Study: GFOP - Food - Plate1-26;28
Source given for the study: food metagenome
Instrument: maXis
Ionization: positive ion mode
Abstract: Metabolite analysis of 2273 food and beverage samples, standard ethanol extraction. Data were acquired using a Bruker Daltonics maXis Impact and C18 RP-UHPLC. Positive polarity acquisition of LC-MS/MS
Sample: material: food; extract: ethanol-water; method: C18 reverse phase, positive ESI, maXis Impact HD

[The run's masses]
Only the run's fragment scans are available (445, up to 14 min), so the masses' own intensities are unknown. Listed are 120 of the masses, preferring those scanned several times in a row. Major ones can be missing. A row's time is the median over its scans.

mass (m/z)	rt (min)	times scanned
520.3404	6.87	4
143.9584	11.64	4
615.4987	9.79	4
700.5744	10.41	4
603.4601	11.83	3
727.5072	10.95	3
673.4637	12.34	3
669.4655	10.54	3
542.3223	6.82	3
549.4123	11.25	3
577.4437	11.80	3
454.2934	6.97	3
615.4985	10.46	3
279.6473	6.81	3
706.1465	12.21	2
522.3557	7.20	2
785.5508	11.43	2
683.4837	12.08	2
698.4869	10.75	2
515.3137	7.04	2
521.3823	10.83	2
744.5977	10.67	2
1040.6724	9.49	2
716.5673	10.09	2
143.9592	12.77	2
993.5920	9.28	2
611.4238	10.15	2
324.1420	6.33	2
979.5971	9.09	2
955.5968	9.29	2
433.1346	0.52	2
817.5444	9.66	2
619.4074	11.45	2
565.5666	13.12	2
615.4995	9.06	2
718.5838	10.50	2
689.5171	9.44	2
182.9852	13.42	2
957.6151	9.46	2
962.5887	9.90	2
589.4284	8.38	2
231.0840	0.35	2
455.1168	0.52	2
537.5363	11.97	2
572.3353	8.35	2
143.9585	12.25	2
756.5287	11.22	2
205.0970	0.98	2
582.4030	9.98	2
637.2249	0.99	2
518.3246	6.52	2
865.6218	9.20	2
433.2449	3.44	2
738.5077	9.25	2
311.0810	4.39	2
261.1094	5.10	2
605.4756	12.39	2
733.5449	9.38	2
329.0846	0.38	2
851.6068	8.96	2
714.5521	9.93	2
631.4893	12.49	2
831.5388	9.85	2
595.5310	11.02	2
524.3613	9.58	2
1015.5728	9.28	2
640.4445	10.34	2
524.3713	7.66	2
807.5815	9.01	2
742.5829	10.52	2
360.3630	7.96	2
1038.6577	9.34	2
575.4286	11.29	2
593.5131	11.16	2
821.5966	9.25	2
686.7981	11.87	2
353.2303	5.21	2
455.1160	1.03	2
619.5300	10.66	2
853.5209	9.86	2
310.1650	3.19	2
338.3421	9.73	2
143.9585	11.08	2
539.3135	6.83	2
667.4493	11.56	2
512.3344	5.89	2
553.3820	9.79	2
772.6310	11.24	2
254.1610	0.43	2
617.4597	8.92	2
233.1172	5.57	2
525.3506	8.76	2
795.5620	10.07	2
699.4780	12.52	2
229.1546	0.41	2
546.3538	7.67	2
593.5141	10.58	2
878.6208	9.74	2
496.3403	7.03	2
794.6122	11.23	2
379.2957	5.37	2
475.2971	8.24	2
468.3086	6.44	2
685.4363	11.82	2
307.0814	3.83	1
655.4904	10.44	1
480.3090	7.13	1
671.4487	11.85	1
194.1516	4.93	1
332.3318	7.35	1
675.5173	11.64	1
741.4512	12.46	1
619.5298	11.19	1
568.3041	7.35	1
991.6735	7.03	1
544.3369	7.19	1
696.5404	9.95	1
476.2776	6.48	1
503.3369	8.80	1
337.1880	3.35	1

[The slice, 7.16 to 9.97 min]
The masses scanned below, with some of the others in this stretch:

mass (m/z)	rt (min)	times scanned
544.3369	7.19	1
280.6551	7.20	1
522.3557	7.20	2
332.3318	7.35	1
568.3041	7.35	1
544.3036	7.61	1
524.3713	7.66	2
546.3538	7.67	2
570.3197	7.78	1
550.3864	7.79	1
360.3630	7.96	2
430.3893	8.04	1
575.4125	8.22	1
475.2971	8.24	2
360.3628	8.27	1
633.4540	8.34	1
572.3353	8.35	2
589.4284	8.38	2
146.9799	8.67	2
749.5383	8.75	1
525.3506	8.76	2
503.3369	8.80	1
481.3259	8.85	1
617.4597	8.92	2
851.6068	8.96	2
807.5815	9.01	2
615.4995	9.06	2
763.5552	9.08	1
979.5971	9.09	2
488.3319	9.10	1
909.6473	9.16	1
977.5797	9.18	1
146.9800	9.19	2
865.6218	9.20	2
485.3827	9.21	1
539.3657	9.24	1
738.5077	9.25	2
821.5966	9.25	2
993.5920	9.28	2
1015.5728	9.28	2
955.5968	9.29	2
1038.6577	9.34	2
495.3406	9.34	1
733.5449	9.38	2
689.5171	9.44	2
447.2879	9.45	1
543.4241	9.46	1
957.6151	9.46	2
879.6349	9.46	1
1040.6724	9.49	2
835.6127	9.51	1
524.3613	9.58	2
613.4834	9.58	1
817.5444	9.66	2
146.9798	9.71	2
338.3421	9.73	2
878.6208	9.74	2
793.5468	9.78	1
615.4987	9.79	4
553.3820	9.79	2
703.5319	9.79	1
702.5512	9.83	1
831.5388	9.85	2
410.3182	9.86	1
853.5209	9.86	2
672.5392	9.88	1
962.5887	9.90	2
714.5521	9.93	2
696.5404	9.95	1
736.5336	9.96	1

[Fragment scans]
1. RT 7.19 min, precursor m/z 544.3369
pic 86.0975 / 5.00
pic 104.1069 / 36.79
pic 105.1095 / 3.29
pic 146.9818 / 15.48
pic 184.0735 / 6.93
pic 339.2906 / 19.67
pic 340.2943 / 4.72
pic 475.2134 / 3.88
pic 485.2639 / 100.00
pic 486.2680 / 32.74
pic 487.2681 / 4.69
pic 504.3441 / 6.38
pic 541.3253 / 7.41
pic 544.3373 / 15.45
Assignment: Ion C26H52NNaO7P+, likely [M+Na]+ of C26H52NO7P; structure open.
Fragment ions: 104.1069: C5H14NO+; 146.9818: C2H5NaO4P+; 339.2906: C21H39O3+; 485.2639: C23H43NaO7P+; 544.3373: C26H52NNaO7P+ (precursor)

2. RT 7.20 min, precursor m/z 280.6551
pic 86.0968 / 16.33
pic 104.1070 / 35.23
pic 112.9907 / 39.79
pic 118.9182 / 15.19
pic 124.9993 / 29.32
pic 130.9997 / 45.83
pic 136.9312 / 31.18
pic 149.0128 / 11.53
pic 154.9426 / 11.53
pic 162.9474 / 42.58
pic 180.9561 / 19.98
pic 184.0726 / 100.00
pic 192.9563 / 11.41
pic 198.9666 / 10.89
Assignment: Reads as inorganic or metal-containing ion.

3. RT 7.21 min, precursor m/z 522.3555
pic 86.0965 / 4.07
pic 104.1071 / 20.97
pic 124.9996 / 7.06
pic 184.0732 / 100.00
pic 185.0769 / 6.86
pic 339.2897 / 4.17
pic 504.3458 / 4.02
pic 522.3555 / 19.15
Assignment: Elutes with scan 1, and together they fit one molecule, C26H52NO7P, as [M+Na]+ there and [M+H]+ here. Lipid: LPC 18:1 (C26H52NO7P, [M+H]+).
Fragment ions: 86.0965: C5H12N+; 104.1071: C5H14NO+; 124.9996: C2H6O4P+; 184.0732: C5H15NO4P+; 339.2897: C21H39O3+; 504.3458: C26H51NO6P+; 522.3555: C26H53NO7P+ (precursor)

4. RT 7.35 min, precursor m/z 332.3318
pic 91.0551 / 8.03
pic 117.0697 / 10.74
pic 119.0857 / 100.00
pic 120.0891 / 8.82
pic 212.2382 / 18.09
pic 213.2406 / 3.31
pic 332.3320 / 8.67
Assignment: [M]+ of C23H42N; a weak lead is dodecyl-[(4-ethylphenyl)methyl]-dimethylazanium, CCCCCCCCCCCC[N+](C)(C)Cc1ccc(CC)cc1 or something close to it.
Fragment ions: 91.0551: C7H7+; 117.0697: C9H9+; 119.0857: C9H11+; 212.2382: C14H30N+; 332.3320: C23H42N+ (precursor)

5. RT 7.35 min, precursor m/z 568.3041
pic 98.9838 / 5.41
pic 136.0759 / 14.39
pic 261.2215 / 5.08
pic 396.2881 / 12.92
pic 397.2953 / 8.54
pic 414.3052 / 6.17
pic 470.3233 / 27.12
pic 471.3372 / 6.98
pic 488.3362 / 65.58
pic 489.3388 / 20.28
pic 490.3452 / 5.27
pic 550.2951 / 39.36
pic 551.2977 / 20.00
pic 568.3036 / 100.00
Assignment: Mass differences fit HPO3 to 488.3362. Small ions: 136.0759 C8H10NO+. Commonly read as 136.0759 (tyrosine immonium), though other structures fit. Formula candidates: C24H52NNaO8PS+ 0.18.

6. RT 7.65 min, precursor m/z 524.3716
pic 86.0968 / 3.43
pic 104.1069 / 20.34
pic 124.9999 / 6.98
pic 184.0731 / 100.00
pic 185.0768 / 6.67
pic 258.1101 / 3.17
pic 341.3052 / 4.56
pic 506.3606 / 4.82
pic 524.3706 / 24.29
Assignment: Fragments are those of a lysophosphatidylcholine. Mass fits LPC 18:0, C26H54NO7P, as [M+H]+.
Fragment ions: 104.1069: C5H14NO+; 124.9999: C2H6O4P+; 184.0731: C5H15NO4P+; 341.3052: C21H41O3+; 506.3606: C26H53NO6P+; 524.3706: C26H55NO7P+ (precursor)

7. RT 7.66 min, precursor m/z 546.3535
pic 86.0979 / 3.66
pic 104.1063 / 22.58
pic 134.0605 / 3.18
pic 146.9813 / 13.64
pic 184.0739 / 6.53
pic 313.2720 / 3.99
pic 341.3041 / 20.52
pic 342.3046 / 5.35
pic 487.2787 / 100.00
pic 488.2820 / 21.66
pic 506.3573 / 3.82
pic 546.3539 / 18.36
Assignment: Elutes with scan 6, and together they fit one molecule, C26H54NO7P, as [M+H]+ there and [M+Na]+ here. Level 3: C26H54NO7P | [M+Na]+ | LPC 18:0 or isomer.
Fragment ions: 104.1063: C5H14NO+; 146.9813: C2H5NaO4P+; 341.3041: C21H41O3+; 487.2787: C23H45NaO7P+; 546.3539: C26H54NNaO7P+ (precursor)

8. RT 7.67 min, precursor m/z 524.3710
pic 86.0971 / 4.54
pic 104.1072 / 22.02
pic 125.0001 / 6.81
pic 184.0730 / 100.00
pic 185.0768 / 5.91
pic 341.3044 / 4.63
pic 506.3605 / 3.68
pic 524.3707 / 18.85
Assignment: lysophosphatidylcholine; LPC 18:0; C26H54NO7P; [M+H]+.
Fragment ions: 86.0971: C5H12N+; 104.1072: C5H14NO+; 125.0001: C2H6O4P+; 184.0730: C5H15NO4P+; 341.3044: C21H41O3+; 524.3707: C26H55NO7P+ (precursor)

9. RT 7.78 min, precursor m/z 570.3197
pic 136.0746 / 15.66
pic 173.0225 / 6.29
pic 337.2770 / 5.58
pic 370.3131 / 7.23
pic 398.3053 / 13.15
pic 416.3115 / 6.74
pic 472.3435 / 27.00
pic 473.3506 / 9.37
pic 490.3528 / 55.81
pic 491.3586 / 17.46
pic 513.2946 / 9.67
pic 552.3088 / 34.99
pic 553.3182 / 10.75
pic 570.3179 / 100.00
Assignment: Mass differences fit H2O to 552.3088, HPO3 to 490.3528, H3PO4 to 472.3435.

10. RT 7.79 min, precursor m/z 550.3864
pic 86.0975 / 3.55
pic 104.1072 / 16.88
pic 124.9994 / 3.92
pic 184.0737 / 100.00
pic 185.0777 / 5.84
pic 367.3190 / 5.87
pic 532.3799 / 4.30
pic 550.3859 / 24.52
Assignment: Fragments are those of a lysophosphatidylcholine. Mass fits LPC 20:1, C28H56NO7P, as [M+H]+.
Fragment ions: 104.1072: C5H14NO+; 184.0737: C5H15NO4P+; 550.3859: C28H57NO7P+ (precursor)

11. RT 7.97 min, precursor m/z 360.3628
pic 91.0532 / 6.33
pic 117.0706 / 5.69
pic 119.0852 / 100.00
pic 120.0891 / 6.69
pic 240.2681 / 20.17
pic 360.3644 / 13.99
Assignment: [M]+ of C25H46N; a weak lead is (4-ethylphenyl)methyl-dimethyl-tetradecylazanium, CCCCCCCCCCCCCC[N+](C)(C)Cc1ccc(CC)cc1 or something close to it.
Fragment ions: 117.0706: C9H9+; 119.0852: C9H11+; 240.2681: C16H34N+; 360.3644: C25H46N+ (precursor)

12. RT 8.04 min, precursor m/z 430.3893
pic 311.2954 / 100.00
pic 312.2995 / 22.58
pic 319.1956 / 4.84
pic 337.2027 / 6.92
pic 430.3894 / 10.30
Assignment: [M]+ of C25H52NO4; a weak lead is bis(2-hydroxyethyl)-methyl-(2-octadecanoyloxyethyl)azanium, CCCCCCCCCCCCCCCCCC(=O)OCC[N+](C)(CCO)CCO or something close to it.
Fragment ions: 311.2954: C20H39O2+; 430.3894: C25H52NO4+ (precursor)

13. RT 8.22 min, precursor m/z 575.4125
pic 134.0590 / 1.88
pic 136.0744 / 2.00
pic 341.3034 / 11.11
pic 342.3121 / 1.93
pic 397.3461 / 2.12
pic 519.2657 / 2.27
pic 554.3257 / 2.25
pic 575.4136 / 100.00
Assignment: Ion formula probably C29H60NaO9+. This ion alone may not settle the call.

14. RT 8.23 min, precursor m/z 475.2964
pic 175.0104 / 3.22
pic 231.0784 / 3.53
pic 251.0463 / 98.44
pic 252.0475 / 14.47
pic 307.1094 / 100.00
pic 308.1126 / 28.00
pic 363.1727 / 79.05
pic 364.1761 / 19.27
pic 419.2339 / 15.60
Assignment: Ion C28H44O4P+, likely [M+H]+ of C28H43O4P; structure open.
Fragment ions: 251.0463: C12H12O4P+; 307.1094: C16H20O4P+; 363.1727: C20H28O4P+; 419.2339: C24H36O4P+

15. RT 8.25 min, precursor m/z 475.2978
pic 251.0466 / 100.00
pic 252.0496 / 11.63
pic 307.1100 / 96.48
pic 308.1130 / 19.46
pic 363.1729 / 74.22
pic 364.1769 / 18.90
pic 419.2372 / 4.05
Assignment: Ion C28H44O4P+, likely [M+H]+ of C28H43O4P; structure open.
Fragment ions: 251.0466: C12H12O4P+; 307.1100: C16H20O4P+; 363.1729: C20H28O4P+

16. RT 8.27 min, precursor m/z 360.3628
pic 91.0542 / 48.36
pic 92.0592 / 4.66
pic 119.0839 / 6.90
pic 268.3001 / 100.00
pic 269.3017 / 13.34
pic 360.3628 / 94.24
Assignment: [M]+ of C25H46N: Cetalkonium, CCCCCCCCCCCCCCCC[N+](C)(C)Cc1ccccc1, or an isomer much like it. Likely class: Benzene and substituted derivatives.
Fragment ions: 91.0542: C7H7+; 268.3001: C18H38N+; 360.3628: C25H46N+ (precursor)

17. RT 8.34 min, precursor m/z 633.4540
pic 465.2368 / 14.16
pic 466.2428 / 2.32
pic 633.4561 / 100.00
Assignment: Ion formula probably C32H66NaO10+. This ion alone may not settle the call.

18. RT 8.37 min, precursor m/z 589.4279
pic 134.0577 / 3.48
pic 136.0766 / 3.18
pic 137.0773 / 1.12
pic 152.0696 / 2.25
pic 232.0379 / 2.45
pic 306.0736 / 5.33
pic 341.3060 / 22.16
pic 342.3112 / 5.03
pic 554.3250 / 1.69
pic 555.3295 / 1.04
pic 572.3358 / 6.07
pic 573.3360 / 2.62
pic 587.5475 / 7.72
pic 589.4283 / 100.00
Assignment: Ion formula probably C30H62NaO9+. This ion alone may not settle the call.

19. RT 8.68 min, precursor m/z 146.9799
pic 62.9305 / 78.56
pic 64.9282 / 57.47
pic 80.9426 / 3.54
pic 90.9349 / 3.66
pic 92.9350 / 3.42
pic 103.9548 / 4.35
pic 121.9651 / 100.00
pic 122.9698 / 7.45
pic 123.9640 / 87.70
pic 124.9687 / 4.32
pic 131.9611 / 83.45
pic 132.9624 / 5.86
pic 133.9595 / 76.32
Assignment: Reads as inorganic or metal-containing ion.

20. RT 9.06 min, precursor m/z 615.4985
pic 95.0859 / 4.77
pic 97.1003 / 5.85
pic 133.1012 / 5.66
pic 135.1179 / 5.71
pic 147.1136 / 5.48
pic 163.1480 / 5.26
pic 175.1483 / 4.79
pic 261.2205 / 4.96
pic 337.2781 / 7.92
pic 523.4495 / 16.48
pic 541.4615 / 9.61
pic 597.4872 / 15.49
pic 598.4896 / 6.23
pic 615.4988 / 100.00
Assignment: Ion C39H67O5+, likely [M+H]+ of C39H66O5; structure open. Likely class: Glycerolipids. This scan alone may not settle the call.
Fragment ions: 95.0859: C7H11+; 97.1003: C7H13+; 133.1012: C10H13+; 163.1480: C12H19+; 175.1483: C13H19+; 261.2205: C18H29O+; 523.4495: C36H59O2+; 541.4615: C36H61O3+; 597.4872: C39H65O4+; 615.4988: C39H67O5+ (precursor)

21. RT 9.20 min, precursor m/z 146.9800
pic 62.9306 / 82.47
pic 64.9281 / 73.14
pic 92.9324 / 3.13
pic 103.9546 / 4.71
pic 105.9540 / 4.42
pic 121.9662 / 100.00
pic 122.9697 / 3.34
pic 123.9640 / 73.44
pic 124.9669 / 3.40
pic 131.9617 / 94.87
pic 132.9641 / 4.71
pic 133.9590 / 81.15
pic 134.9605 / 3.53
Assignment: Reads as inorganic or metal-containing ion.

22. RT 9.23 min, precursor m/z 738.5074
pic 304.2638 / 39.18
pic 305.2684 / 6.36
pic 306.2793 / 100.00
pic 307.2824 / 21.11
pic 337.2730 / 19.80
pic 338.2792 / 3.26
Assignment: Ion formula probably C41H73NO8P+.
Fragment ions: 304.2638: C20H34NO+; 306.2793: C20H36NO+; 337.2730: C21H37O3+

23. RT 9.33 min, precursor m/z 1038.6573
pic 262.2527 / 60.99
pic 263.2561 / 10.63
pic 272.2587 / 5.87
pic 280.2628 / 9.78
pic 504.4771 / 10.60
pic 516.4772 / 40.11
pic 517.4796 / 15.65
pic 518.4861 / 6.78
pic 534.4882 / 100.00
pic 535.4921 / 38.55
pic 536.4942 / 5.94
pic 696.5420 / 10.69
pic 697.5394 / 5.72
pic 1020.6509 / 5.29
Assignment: Ion C52H96NO19+, likely [M+H]+ of C52H95NO19; structure open. Some main peaks are unassigned, so the spectrum may be mixed.

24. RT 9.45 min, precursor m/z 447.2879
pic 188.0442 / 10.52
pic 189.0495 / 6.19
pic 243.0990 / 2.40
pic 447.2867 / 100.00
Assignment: Ion C28H40NaO3+, likely [M+Na]+ of C28H40O3; structure open. Likely class: Prenol lipids.
Candidates for C28H40O3 [M+Na]+, with the chance of each: COC1=CC(=O)C(C)=C(CC=C(C)CCC=C(C)CCC=C(C)CCC=C(C)C)C1=O 0.26; other 0.74
Fragment ions: 188.0442: C9H9NaO3+•; 243.0990: C13H16NaO3+; 447.2867: C28H40NaO3+ (precursor)

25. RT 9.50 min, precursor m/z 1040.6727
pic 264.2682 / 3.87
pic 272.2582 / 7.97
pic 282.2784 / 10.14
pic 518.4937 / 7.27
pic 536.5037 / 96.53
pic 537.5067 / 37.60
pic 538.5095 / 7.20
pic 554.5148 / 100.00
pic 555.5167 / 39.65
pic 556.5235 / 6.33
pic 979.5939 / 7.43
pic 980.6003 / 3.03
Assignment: Ion formula probably C52H98NO19+. Some main peaks are unassigned, so the spectrum may be mixed.

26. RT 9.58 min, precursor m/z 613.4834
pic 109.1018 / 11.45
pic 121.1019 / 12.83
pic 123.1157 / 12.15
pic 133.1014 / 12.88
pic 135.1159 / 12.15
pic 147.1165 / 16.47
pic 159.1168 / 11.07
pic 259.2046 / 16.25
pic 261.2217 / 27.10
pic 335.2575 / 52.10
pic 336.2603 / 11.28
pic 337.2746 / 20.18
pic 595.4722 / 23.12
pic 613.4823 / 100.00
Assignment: Ion C39H65O5+, likely [M+H]+ of C39H64O5; structure open.
Fragment ions: 109.1018: C8H13+; 121.1019: C9H13+; 133.1014: C10H13+; 147.1165: C11H15+; 159.1168: C12H15+; 261.2217: C18H29O+; 335.2575: C21H35O3+; 337.2746: C21H37O3+; 595.4722: C39H63O4+; 613.4823: C39H65O5+ (precursor)

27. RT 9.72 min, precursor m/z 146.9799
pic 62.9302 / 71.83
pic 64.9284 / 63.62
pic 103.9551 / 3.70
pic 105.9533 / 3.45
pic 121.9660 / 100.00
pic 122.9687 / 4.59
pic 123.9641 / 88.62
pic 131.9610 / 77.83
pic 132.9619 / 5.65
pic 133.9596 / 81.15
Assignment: Reads as inorganic or metal-containing ion.

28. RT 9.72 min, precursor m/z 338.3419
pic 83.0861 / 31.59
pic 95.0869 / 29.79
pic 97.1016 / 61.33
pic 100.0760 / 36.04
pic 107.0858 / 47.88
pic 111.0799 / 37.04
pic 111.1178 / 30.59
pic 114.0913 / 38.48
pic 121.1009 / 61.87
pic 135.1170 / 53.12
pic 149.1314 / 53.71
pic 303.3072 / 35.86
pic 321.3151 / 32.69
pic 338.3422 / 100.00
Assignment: Tentatively the lipid FA 22:1 amide (C22H43NO, [M+H]+).
Fragment ions: 83.0861: C6H11+; 97.1016: C7H13+; 100.0760: C5H10NO+; 107.0858: C8H11+; 111.0799: C7H11O+; 111.1178: C8H15+; 114.0913: C6H12NO+; 121.1009: C9H13+; 135.1170: C10H15+; 321.3151: C22H41O+; 338.3422: C22H44NO+ (precursor)

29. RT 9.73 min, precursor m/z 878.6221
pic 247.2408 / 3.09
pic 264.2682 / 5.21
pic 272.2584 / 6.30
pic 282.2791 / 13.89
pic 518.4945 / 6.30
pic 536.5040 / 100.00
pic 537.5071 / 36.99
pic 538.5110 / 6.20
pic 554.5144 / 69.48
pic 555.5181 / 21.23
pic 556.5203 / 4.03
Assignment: Tentatively the lipid Hex2Cer 34:1;O3 (C46H87NO14, [M+H]+).
Fragment ions: 264.2682: C18H34N+; 272.2584: C16H34NO2+; 282.2791: C18H36NO+; 518.4945: C34H64NO2+; 536.5040: C34H66NO3+; 554.5144: C34H68NO4+

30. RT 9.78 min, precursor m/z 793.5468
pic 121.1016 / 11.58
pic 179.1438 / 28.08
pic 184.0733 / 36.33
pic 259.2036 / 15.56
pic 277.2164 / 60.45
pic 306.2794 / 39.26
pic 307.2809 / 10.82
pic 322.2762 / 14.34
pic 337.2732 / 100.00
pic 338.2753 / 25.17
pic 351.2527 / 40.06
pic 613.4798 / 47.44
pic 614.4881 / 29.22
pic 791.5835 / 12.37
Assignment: Small ions: 121.1016 C9H13+.

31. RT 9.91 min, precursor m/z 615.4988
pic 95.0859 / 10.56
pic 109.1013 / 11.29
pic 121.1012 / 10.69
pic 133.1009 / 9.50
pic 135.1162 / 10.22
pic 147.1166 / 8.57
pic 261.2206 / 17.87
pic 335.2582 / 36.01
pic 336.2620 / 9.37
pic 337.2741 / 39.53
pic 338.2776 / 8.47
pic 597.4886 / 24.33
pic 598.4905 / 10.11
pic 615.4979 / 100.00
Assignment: Ion formula probably C39H67O5+.
Fragment ions: 95.0859: C7H11+; 109.1013: C8H13+; 121.1012: C9H13+; 133.1009: C10H13+; 135.1162: C10H15+; 147.1166: C11H15+; 261.2206: C18H29O+; 335.2582: C21H35O3+; 337.2741: C21H37O3+; 597.4886: C39H65O4+; 615.4979: C39H67O5+ (precursor)

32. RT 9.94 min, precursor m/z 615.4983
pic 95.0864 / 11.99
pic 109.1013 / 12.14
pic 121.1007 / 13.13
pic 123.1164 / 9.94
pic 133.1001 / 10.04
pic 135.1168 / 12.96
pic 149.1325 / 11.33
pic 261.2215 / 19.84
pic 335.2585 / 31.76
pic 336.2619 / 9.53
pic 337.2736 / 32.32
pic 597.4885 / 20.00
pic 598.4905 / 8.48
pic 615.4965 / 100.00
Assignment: Ion formula probably C39H67O5+.
Fragment ions: 95.0864: C7H11+; 109.1013: C8H13+; 121.1007: C9H13+; 123.1164: C9H15+; 135.1168: C10H15+; 149.1325: C11H17+; 261.2215: C18H29O+; 335.2585: C21H35O3+; 337.2736: C21H37O3+; 597.4885: C39H65O4+; 615.4965: C39H67O5+ (precursor)

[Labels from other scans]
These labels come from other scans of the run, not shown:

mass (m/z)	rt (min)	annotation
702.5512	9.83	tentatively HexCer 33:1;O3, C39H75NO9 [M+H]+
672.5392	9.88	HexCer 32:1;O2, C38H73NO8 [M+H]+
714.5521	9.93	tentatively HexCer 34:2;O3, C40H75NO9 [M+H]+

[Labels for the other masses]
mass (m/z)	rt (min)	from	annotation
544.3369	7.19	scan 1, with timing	probably [M+Na]+ of the molecule that gives 522.3557 (LPC 18:1)
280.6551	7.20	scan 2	probably an inorganic or metal-containing ion
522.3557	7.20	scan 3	LPC 18:1, C26H52NO7P [M+H]+
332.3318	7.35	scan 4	tentatively dodecyl-[(4-ethylphenyl)methyl]-dimethylazanium or an isomer, C23H42N [M]+, usually a lab contaminant
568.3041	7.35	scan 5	no label
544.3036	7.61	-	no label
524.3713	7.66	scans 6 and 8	LPC 18:0, C26H54NO7P [M+H]+
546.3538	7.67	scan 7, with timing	probably [M+Na]+ of the molecule that gives 524.3713 (LPC 18:0)
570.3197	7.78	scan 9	no label
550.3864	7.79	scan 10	LPC 20:1, C28H56NO7P [M+H]+
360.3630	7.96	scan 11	tentatively (4-ethylphenyl)methyl-dimethyl-tetradecylazanium or an isomer, C25H46N [M]+, usually a lab contaminant
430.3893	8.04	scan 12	tentatively bis(2-hydroxyethyl)-methyl-(2-octadecanoyloxyethyl)azanium or an isomer, C25H52NO4 [M]+, usually a lab contaminant
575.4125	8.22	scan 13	tentatively C29H60NaO9+
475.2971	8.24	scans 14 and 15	probably C28H43O4P [M+H]+
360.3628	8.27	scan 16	Cetalkonium or an isomer, C25H46N [M]+, usually a lab contaminant
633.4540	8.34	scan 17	tentatively C32H66NaO10+
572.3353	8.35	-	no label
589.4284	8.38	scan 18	tentatively C30H62NaO9+
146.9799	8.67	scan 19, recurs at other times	probably an inorganic or metal-containing ion (perhaps background, or a peak's tail)
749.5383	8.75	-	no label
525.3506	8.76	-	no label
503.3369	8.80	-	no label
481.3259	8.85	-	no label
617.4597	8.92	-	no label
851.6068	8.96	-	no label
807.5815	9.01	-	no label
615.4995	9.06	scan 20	probably C39H66O5 [M+H]+
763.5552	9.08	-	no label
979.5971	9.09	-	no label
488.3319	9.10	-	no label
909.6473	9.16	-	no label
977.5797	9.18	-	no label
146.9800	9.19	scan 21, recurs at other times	probably an inorganic or metal-containing ion (perhaps background, or a peak's tail)
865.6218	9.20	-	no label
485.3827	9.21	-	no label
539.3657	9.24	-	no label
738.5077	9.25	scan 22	tentatively C41H73NO8P+
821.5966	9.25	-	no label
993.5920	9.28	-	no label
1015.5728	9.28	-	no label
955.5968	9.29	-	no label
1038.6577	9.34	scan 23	probably C52H95NO19 [M+H]+ (the spectrum may be mixed)
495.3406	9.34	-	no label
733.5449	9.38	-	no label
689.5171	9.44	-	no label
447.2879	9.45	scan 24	probably C28H40O3 [M+Na]+
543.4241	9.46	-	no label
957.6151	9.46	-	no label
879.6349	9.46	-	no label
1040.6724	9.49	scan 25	tentatively C52H98NO19+ (the spectrum may be mixed)
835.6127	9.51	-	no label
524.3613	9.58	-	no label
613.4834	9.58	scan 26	probably C39H64O5 [M+H]+
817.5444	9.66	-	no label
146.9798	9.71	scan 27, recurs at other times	probably an inorganic or metal-containing ion (perhaps background, or a peak's tail)
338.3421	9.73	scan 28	tentatively FA 22:1 amide, C22H43NO [M+H]+, usually a lab contaminant
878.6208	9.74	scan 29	tentatively Hex2Cer 34:1;O3, C46H87NO14 [M+H]+
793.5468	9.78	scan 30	no label
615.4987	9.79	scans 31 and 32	tentatively C39H67O5+
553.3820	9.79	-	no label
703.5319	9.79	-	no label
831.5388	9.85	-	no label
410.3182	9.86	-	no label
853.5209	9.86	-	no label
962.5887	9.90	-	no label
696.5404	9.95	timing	probably [M+H-H2O]+ of the molecule that gives 714.5521 (tentatively HexCer 34:2;O3)
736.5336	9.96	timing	probably [M+Na]+ of the molecule that gives 714.5521 (tentatively HexCer 34:2;O3)

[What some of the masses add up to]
- At 7.20 min, 2 masses probably come from one molecule, LPC 18:1 (C26H52NO7P): 522.3557 [M+H]+ and 544.3369 [M+Na]+.
- At 7.66 min, 2 masses probably come from one molecule, LPC 18:0 (C26H54NO7P): 524.3713 [M+H]+ and 546.3538 [M+Na]+.
- At 9.93 min, 3 masses probably come from one molecule, tentatively HexCer 34:2;O3 (C40H75NO9): 714.5521 [M+H]+, 736.5336 [M+Na]+ and 696.5404 [M+H-H2O]+.